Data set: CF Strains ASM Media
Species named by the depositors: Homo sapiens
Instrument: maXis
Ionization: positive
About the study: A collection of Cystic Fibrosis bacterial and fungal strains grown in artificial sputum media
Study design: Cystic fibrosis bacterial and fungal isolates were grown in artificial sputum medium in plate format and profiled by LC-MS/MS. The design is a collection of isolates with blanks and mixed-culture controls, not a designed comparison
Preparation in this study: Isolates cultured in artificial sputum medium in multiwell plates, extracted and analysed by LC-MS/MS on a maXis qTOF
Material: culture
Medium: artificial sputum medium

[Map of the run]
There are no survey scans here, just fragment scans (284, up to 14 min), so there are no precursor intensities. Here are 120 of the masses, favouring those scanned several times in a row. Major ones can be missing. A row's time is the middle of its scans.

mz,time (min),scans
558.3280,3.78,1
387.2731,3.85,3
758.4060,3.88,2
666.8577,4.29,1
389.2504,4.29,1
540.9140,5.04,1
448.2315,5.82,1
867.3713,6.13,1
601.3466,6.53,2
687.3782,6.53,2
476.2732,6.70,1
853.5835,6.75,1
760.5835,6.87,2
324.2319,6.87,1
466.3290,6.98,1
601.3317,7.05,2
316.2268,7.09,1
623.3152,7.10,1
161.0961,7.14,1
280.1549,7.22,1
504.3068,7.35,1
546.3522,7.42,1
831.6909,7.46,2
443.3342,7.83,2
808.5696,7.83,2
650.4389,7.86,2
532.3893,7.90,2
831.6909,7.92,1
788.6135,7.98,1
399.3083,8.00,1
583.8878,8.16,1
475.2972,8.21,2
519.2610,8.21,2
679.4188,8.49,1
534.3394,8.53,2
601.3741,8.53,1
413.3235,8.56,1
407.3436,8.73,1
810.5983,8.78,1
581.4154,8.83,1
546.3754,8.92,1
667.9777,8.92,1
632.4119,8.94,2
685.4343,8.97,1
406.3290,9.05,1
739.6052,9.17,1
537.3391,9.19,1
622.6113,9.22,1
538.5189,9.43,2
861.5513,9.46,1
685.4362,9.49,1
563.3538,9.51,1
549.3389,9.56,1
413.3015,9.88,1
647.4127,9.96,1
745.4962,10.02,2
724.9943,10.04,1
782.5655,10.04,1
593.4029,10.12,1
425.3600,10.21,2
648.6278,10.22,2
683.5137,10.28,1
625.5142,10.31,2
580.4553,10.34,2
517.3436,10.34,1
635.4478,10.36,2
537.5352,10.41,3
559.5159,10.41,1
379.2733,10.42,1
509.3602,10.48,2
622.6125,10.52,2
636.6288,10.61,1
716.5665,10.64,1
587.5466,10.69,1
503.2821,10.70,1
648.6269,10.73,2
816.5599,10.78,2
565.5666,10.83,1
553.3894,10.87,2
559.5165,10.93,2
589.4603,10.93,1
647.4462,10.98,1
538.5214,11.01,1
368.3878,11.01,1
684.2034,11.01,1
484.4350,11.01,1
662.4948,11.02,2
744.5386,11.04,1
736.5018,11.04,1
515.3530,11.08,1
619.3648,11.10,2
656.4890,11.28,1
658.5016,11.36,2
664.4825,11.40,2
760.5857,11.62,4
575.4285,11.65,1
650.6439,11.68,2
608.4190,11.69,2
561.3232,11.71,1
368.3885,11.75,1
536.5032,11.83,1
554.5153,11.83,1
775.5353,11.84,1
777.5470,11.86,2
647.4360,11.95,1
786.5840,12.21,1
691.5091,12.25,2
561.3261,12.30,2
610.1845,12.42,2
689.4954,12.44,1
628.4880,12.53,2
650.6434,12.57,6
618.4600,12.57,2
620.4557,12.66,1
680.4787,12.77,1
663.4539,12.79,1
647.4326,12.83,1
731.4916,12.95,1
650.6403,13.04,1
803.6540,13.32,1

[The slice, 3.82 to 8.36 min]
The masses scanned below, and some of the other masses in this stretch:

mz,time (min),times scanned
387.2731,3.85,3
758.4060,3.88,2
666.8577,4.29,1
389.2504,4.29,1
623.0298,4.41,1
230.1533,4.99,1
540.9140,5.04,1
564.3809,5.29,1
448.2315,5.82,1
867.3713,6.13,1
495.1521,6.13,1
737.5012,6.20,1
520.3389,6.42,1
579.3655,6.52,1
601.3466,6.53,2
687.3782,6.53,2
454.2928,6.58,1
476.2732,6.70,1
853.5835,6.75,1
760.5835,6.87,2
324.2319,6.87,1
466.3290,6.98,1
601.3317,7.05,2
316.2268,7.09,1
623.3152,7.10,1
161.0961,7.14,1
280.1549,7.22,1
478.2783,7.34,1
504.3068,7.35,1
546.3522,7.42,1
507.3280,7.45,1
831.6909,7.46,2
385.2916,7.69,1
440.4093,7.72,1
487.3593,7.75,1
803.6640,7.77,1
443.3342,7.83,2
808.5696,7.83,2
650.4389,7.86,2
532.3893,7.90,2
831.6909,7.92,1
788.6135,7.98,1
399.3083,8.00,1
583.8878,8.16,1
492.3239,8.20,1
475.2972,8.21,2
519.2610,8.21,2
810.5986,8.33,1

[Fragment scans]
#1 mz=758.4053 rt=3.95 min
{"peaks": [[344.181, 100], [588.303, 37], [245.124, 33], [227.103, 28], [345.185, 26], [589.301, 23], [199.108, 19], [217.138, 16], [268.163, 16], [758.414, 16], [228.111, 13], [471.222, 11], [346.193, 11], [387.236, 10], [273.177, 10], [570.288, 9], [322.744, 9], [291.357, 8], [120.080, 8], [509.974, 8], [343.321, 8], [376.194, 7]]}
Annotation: C37H56N7O10+; most likely C37H55N7O10 as [M+H]+. No structure assigned. Estimated probability 0.82. Class: Carboxylic acids and derivatives.
Ranked candidates for C37H55N7O10 [M+H]+: 22% CC(NC(=O)C(N)C(C)C)C(=O)N1CCCC1C(=O)NC(Cc1ccccc1)C(=O)N1CCCC1C(=O)NC(CCC(=O)O)C(=O)NC(C(=O)O)C(C)C (in silico) | 78% none of these
Assigned peaks: 120.080 C8H10N+ | 199.108 C9H15N2O3+ | 245.124 C9H17N4O4+ | 268.163 C8H22N5O5+ | 343.321 C21H43O3+ | 758.414 C37H56N7O10+ (precursor)

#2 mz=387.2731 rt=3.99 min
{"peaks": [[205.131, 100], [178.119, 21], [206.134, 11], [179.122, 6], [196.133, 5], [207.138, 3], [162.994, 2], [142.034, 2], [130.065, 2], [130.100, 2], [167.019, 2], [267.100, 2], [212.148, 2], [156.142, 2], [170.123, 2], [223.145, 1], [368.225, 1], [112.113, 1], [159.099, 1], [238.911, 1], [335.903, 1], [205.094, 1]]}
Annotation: Composition C20H36N4NaO2+; not identified further. Estimated probability 0.98.
Assigned peaks: 196.133 C11H18NO2+ | 205.131 C10H18N2NaO+

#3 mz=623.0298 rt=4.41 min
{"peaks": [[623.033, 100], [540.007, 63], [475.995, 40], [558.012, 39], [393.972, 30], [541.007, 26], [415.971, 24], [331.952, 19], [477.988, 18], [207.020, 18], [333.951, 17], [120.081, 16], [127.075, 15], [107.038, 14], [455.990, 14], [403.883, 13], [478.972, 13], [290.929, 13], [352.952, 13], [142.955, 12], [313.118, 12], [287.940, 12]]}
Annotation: By mass alone: 120.081 C8H10N+.

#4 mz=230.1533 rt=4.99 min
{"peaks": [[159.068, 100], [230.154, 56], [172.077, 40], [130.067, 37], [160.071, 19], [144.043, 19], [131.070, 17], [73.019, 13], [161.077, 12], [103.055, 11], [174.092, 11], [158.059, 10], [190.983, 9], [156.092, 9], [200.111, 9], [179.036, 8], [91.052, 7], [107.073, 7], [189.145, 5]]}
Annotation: C15H20NO+; most likely C15H19NO as [M+H]+. No structure assigned. Estimated probability 0.92. Class: Quinolines and derivatives. This scan alone may not settle the call.
Ranked candidates for C15H19NO [M+H]+: 17% 2-hexyl-1H-quinolin-4-one, CCCCCCc1cc(=O)c2ccccc2[nH]1 (in silico) | 6% 2-(2,3-dimethylbutyl)quinoline-4-one, CC(C)C(C)Cc1cc(=O)c2ccccc2[nH]1 | 77% none of these
Assigned peaks: 103.055 C8H7+ | 158.059 C10H8NO+ (C5H12 lost) | 172.077 C11H10NO+ (C4H10 lost) | 174.092 C11H12NO+ (C4H8 lost) | 230.154 C15H20NO+ (precursor)

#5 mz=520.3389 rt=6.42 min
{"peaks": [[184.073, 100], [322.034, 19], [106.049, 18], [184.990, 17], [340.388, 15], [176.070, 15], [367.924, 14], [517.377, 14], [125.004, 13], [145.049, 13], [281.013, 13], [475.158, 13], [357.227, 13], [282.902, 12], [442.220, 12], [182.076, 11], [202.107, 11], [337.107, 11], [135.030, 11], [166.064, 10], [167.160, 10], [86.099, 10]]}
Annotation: Level 3: LPC 18:2 | C26H50NO7P | [M+H]+.
Assigned peaks: 106.049 C3H8NO3+ | 145.049 C6H9O4+ | 176.070 C10H10NO2+ | 184.073 C5H15NO4P+ | 202.107 C9H16NO4+

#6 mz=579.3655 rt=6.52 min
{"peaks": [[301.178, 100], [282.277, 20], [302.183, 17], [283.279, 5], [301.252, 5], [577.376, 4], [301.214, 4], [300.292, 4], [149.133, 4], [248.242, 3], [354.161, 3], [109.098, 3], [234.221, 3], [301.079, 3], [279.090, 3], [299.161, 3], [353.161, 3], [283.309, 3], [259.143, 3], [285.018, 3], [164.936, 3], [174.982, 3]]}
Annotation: Composition C34H52NaO6+; not identified further. This scan alone may not settle the call. Estimated probability 0.92.

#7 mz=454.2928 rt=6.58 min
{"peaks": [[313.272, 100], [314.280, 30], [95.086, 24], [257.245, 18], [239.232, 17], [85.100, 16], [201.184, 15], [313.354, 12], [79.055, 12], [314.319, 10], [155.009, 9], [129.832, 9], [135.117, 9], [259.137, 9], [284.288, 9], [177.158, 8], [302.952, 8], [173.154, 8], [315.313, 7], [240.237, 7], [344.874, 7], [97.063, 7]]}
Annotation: Level 3: LPE 16:0 | C21H44NO7P | [M+H]+.
Assigned peaks: 79.055 C6H7+ | 85.100 C6H13+ | 95.086 C7H11+ | 135.117 C10H15+ | 173.154 C10H21O2+ | 201.184 C12H25O2+ | 313.272 C19H37O3+

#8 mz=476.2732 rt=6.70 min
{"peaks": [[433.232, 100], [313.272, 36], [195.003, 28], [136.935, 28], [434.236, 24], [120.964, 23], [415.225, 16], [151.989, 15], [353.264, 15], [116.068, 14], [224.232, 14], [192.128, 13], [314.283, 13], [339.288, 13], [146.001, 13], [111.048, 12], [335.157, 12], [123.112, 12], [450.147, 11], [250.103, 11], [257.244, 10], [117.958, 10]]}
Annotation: Tentatively the lipid LPE 16:0 (C21H44NO7P, [M+Na]+). Estimated probability 0.64.
Assigned peaks: 146.001 C4H5NO3P+ | 195.003 C3H9NaO6P+ | 313.272 C19H37O3+ | 335.157 C13H29NaO6P+ | 339.288 C19H40NaO3+ | 353.264 C19H38NaO4+ | 415.225 C19H37NaO6P+ (C2H7NO lost) | 433.232 C19H39NaO7P+ (C2H5N lost)

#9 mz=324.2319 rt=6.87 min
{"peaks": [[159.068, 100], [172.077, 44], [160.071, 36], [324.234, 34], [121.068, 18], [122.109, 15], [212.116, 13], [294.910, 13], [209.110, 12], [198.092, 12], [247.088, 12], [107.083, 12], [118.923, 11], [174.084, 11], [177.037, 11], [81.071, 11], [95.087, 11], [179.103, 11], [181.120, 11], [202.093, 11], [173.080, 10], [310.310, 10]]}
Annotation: Ion formula probably C22H30NO+. Much of the strong signal is not assigned to this ion.

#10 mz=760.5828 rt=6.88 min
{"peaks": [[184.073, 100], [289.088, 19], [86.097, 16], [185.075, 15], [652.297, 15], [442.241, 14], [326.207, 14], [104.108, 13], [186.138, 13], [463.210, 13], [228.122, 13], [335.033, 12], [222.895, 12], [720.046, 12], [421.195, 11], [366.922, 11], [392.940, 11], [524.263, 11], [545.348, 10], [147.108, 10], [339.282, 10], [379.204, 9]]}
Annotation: phosphatidylcholine; PC 34:1; C42H82NO8P; [M+H]+.
Assigned peaks: 86.097 C5H12N+ | 104.108 C5H14NO+ | 184.073 C5H15NO4P+ | 228.122 C11H18NO4+ | 326.207 C14H33NO5P+

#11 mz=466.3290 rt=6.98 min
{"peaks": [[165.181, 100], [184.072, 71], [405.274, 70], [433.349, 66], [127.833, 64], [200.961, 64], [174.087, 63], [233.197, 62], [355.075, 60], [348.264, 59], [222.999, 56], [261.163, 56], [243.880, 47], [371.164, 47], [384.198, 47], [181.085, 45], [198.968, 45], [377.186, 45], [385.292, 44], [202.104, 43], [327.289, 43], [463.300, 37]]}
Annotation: Ion formula probably C23H49NO6P+.

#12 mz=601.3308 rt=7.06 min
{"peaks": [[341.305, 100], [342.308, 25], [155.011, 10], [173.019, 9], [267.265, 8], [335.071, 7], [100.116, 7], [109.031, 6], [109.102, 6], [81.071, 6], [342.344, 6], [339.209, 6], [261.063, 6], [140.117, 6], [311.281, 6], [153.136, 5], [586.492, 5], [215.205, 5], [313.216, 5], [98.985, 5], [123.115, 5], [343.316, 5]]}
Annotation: Tentatively the lipid LPI 18:0 (C27H53O12P, [M+H]+). Estimated probability 0.54.
Assigned peaks: 81.071 C6H9+ | 98.985 H4O4P+ | 109.102 C8H13+ | 155.011 C3H8O5P+ | 335.071 C9H20O11P+ | 341.305 C21H41O3+

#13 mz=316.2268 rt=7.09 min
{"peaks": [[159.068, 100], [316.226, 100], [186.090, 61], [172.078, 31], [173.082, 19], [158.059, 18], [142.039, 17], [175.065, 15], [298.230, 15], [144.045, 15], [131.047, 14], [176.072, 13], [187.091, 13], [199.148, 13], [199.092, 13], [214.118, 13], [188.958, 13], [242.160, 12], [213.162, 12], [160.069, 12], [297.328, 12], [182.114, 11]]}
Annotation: C20H30NO2+; most likely C20H29NO2 as [M+H]+. No structure assigned.

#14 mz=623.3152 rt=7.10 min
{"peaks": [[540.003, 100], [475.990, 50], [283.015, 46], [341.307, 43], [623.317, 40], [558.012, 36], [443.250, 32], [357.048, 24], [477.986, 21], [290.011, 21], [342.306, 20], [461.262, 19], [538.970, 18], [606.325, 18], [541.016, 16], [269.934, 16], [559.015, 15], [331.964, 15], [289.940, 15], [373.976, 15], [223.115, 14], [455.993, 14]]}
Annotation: Appears at about the same time as scan 12, and together they fit one molecule, C27H53O12P, as [M+H]+ there and [M+Na]+ here. The ion is then C27H53NaO12P+.

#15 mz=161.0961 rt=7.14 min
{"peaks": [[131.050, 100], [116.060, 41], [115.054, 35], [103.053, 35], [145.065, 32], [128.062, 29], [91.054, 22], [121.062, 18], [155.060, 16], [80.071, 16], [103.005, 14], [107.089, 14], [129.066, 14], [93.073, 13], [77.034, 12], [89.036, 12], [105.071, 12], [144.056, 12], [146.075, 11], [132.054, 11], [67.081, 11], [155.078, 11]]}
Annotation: Composition C11H13O+; not identified further. Estimated probability 0.95.
Assigned peaks: 91.054 C7H7+ (C4H6O lost) | 103.053 C8H7+ (C3H6O lost) | 105.071 C8H9+ (C3H4O lost) | 115.054 C9H7+ (C2H6O lost) | 131.050 C9H7O+ (C2H6 lost) | 145.065 C10H9O+ (CH4 lost)

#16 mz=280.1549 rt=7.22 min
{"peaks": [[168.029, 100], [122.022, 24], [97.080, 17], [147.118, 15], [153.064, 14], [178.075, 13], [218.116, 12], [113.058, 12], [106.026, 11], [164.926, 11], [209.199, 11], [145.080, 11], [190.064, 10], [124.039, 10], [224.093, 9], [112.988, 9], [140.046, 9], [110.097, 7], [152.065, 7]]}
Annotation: Ion formula probably C15H22NO4+. Estimated probability 0.68.
Assigned peaks: 110.097 C7H12N+ | 112.988 C4HO4+ | 122.022 C6H4NO2+ | 124.039 C6H6NO2+ | 147.118 C11H15+ | 168.029 C7H6NO4+ | 218.116 C13H16NO2+ (C2H6O2 lost) | 224.093 C11H14NO4+ (C4H8 lost)

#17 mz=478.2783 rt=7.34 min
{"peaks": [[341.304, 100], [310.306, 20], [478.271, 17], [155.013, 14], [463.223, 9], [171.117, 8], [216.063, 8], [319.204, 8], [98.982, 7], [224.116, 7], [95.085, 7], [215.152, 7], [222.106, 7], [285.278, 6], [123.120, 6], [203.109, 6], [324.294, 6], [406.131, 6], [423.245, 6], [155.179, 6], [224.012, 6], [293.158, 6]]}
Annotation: By mass alone: 171.117 C13H15+, 155.179 C11H23+.

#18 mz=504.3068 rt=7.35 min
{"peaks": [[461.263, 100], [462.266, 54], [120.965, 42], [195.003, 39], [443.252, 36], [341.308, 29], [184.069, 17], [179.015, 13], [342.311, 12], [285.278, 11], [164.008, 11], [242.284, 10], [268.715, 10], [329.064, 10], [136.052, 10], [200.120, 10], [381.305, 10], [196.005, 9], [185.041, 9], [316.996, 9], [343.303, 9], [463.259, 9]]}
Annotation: Likely the lipid LPE 18:0 (C23H48NO7P, [M+Na]+). Estimated probability 0.74.
Assigned peaks: 164.008 C2H8NNaO4P+ | 195.003 C3H9NaO6P+ | 242.284 C16H36N+ | 285.278 C18H37O2+ | 341.308 C21H41O3+ | 443.252 C21H41NaO6P+ (C2H7NO lost) | 461.263 C21H43NaO7P+ (C2H5N lost)

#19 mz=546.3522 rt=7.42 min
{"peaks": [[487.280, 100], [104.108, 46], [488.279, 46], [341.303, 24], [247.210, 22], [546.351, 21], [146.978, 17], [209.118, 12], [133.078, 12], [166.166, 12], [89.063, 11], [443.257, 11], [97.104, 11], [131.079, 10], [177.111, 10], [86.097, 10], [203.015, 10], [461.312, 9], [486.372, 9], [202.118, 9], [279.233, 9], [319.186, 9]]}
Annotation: Likely the lipid LPC 18:0 (C26H54NO7P, [M+Na]+). Estimated probability 0.86.
Assigned peaks: 86.097 C5H12N+ | 104.108 C5H14NO+ | 209.118 C12H17O3+ | 279.233 C18H31O2+ | 341.303 C21H41O3+ | 487.280 C23H45NaO7P+ (C3H9N lost) | 488.279 C22H44NNaO7P+ (C4H10 lost) | 546.351 C26H54NNaO7P+ (precursor)

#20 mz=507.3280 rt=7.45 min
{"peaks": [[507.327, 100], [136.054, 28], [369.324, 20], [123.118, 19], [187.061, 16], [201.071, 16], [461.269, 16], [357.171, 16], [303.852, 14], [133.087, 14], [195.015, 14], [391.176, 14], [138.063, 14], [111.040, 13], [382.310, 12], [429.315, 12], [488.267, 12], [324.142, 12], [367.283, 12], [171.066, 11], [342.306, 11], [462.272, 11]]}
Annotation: Losses from the precursor: C2H7N to 462.272. By mass alone: 123.118 C9H15+.

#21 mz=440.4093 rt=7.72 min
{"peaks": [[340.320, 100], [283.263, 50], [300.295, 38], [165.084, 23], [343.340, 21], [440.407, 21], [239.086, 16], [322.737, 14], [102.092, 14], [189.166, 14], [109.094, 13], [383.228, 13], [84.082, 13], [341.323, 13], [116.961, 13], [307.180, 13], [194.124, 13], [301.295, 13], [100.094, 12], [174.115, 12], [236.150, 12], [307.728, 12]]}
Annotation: Ion formula probably C27H54NO3+. Much of the strong signal is not assigned to this ion.

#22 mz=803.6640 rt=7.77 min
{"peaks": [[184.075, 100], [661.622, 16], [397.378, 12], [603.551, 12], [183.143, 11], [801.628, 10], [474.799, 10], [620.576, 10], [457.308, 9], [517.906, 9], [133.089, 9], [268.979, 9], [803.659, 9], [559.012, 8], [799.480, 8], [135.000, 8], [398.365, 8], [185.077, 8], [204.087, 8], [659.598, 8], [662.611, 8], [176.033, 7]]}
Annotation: Ion formula probably C45H92N2O7P+. Estimated probability 0.80.
Assigned peaks: 184.075 C12H10NO+ | 397.378 C24H49N2O2+ | 398.365 C24H48NO3+ | 662.611 C42H80NO4+ | 803.659 C45H92N2O7P+ (precursor)

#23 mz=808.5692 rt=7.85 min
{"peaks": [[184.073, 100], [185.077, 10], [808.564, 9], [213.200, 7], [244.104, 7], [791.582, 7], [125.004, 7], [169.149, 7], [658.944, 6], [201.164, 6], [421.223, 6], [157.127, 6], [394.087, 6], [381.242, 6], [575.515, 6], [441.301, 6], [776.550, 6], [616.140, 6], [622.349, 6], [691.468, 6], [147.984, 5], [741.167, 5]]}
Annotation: [M+H]+ of C42H82NO11P; a weak lead is CCCCCCCCCCCCCCCC(=O)OCC(COP(=O)([O-])OCC[N+](C)(C)C)OC(=O)CCCCCCCC1OOC(CCCCCCCC)O1 or something close to it. Estimated probability 0.51. Class: Glycerophospholipids.
Assigned peaks: 184.073 C5H15NO4P+ | 201.164 C15H21+ | 244.104 C7H18NO8+ | 691.468 C40H68O7P+ | 776.550 C41H79NO10P+ (CH4O lost) | 808.564 C42H83NO11P+ (precursor)

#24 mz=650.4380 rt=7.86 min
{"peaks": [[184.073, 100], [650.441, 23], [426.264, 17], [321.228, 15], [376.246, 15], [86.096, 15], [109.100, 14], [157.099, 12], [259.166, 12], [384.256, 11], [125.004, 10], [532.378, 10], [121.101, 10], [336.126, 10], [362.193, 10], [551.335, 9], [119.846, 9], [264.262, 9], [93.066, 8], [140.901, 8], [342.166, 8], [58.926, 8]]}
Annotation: C33H65NO9P+; most likely C33H64NO9P as [M+H]+. No structure assigned. Estimated probability 0.73. Class: Glycerophospholipids.
Assigned peaks: 86.096 C5H12N+ | 109.100 C8H13+ | 121.101 C9H13+ | 184.073 C5H15NO4P+ | 321.228 C16H33O6+ | 342.166 C13H29NO7P+ | 362.193 C13H33NO8P+ | 426.264 C19H41NO7P+ | 532.378 C28H55NO6P+ | 551.335 C27H52O9P+ (C6H13N lost) | 650.441 C33H65NO9P+ (precursor)

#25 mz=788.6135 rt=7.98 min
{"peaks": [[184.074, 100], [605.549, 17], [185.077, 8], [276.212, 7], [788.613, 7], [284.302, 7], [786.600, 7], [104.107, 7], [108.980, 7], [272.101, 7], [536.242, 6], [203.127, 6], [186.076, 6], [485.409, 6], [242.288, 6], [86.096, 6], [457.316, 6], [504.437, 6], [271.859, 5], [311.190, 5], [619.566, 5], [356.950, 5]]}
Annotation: Level 3: PC 36:1 | C44H86NO8P | [M+H]+.
Assigned peaks: 86.096 C5H12N+ | 104.107 C5H14NO+ | 184.074 C5H15NO4P+ | 203.127 C10H19O4+ | 605.549 C39H73O4+ | 619.566 C40H75O4+ | 788.613 C44H87NO8P+ (precursor)

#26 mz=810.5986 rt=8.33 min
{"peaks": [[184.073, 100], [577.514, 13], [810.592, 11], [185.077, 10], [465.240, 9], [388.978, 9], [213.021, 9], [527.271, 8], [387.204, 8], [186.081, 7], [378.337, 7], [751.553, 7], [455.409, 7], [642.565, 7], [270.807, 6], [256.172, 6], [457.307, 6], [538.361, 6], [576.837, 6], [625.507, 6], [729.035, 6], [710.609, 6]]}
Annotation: Lipid: PC 38:4 (C46H84NO8P, [M+H]+).
Assigned peaks: 184.073 C5H15NO4P+ | 378.337 C24H44NO2+ | 455.409 C28H55O4+ | 457.307 C25H46O5P+ | 710.609 C46H80NO4+ | 810.592 C46H85NO8P+ (precursor)

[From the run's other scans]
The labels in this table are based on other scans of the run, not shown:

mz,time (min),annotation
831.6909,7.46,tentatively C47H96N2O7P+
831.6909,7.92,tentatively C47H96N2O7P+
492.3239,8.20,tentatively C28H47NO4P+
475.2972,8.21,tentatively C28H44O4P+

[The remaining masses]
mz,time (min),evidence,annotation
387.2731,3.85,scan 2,C20H36N4NaO2+
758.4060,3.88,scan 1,probably C37H55N7O10 [M+H]+
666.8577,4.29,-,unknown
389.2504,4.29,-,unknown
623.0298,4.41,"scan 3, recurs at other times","unknown (perhaps background, or a peak's tail)"
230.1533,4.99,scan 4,probably C15H19NO [M+H]+
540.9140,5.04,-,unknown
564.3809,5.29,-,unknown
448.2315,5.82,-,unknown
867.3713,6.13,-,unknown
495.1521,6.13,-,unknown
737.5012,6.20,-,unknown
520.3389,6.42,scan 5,"LPC 18:2, C26H50NO7P [M+H]+"
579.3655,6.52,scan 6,probably C34H52NaO6+
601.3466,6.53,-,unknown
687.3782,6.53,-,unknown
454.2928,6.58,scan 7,"LPE 16:0, C21H44NO7P [M+H]+"
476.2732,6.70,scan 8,"tentatively LPE 16:0, C21H44NO7P [M+Na]+"
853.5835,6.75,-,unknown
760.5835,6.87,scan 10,"PC 34:1, C42H82NO8P [M+H]+"
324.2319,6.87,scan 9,tentatively C22H30NO+ (the spectrum may be mixed)
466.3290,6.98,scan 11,tentatively C23H49NO6P+
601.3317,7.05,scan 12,"tentatively LPI 18:0, C27H53O12P [M+H]+"
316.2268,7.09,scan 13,probably C20H29NO2 [M+H]+
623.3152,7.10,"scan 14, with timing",probably [M+Na]+ of the molecule that gives 601.3317 (tentatively LPI 18:0)
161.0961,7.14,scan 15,C11H13O+
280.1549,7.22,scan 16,tentatively C15H22NO4+
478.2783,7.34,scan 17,unknown
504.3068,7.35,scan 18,"likely LPE 18:0, C23H48NO7P [M+Na]+"
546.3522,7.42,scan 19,"likely LPC 18:0, C26H54NO7P [M+Na]+"
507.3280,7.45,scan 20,unknown
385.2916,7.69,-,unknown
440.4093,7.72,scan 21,tentatively C27H54NO3+ (the spectrum may be mixed)
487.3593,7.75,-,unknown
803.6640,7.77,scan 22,tentatively C45H92N2O7P+
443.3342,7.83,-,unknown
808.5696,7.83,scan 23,"tentatively CCCCCCCCCCCCCCCC(=O)OCC(COP(=O)([O-])OCC[N+](C)(C)C)OC(=O)CCCCCCCC1OOC(CCCCCCCC)O1 or an isomer, C42H82NO11P [M+H]+"
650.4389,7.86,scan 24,probably C33H64NO9P [M+H]+
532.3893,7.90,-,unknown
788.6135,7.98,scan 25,"PC 36:1, C44H86NO8P [M+H]+"
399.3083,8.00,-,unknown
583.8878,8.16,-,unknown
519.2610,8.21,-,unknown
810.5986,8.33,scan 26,"PC 38:4, C46H84NO8P [M+H]+"

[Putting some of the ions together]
- At 7.05 min, 2 masses probably come from one molecule, tentatively LPI 18:0 (C27H53O12P): 601.3317 [M+H]+ and 623.3152 [M+Na]+.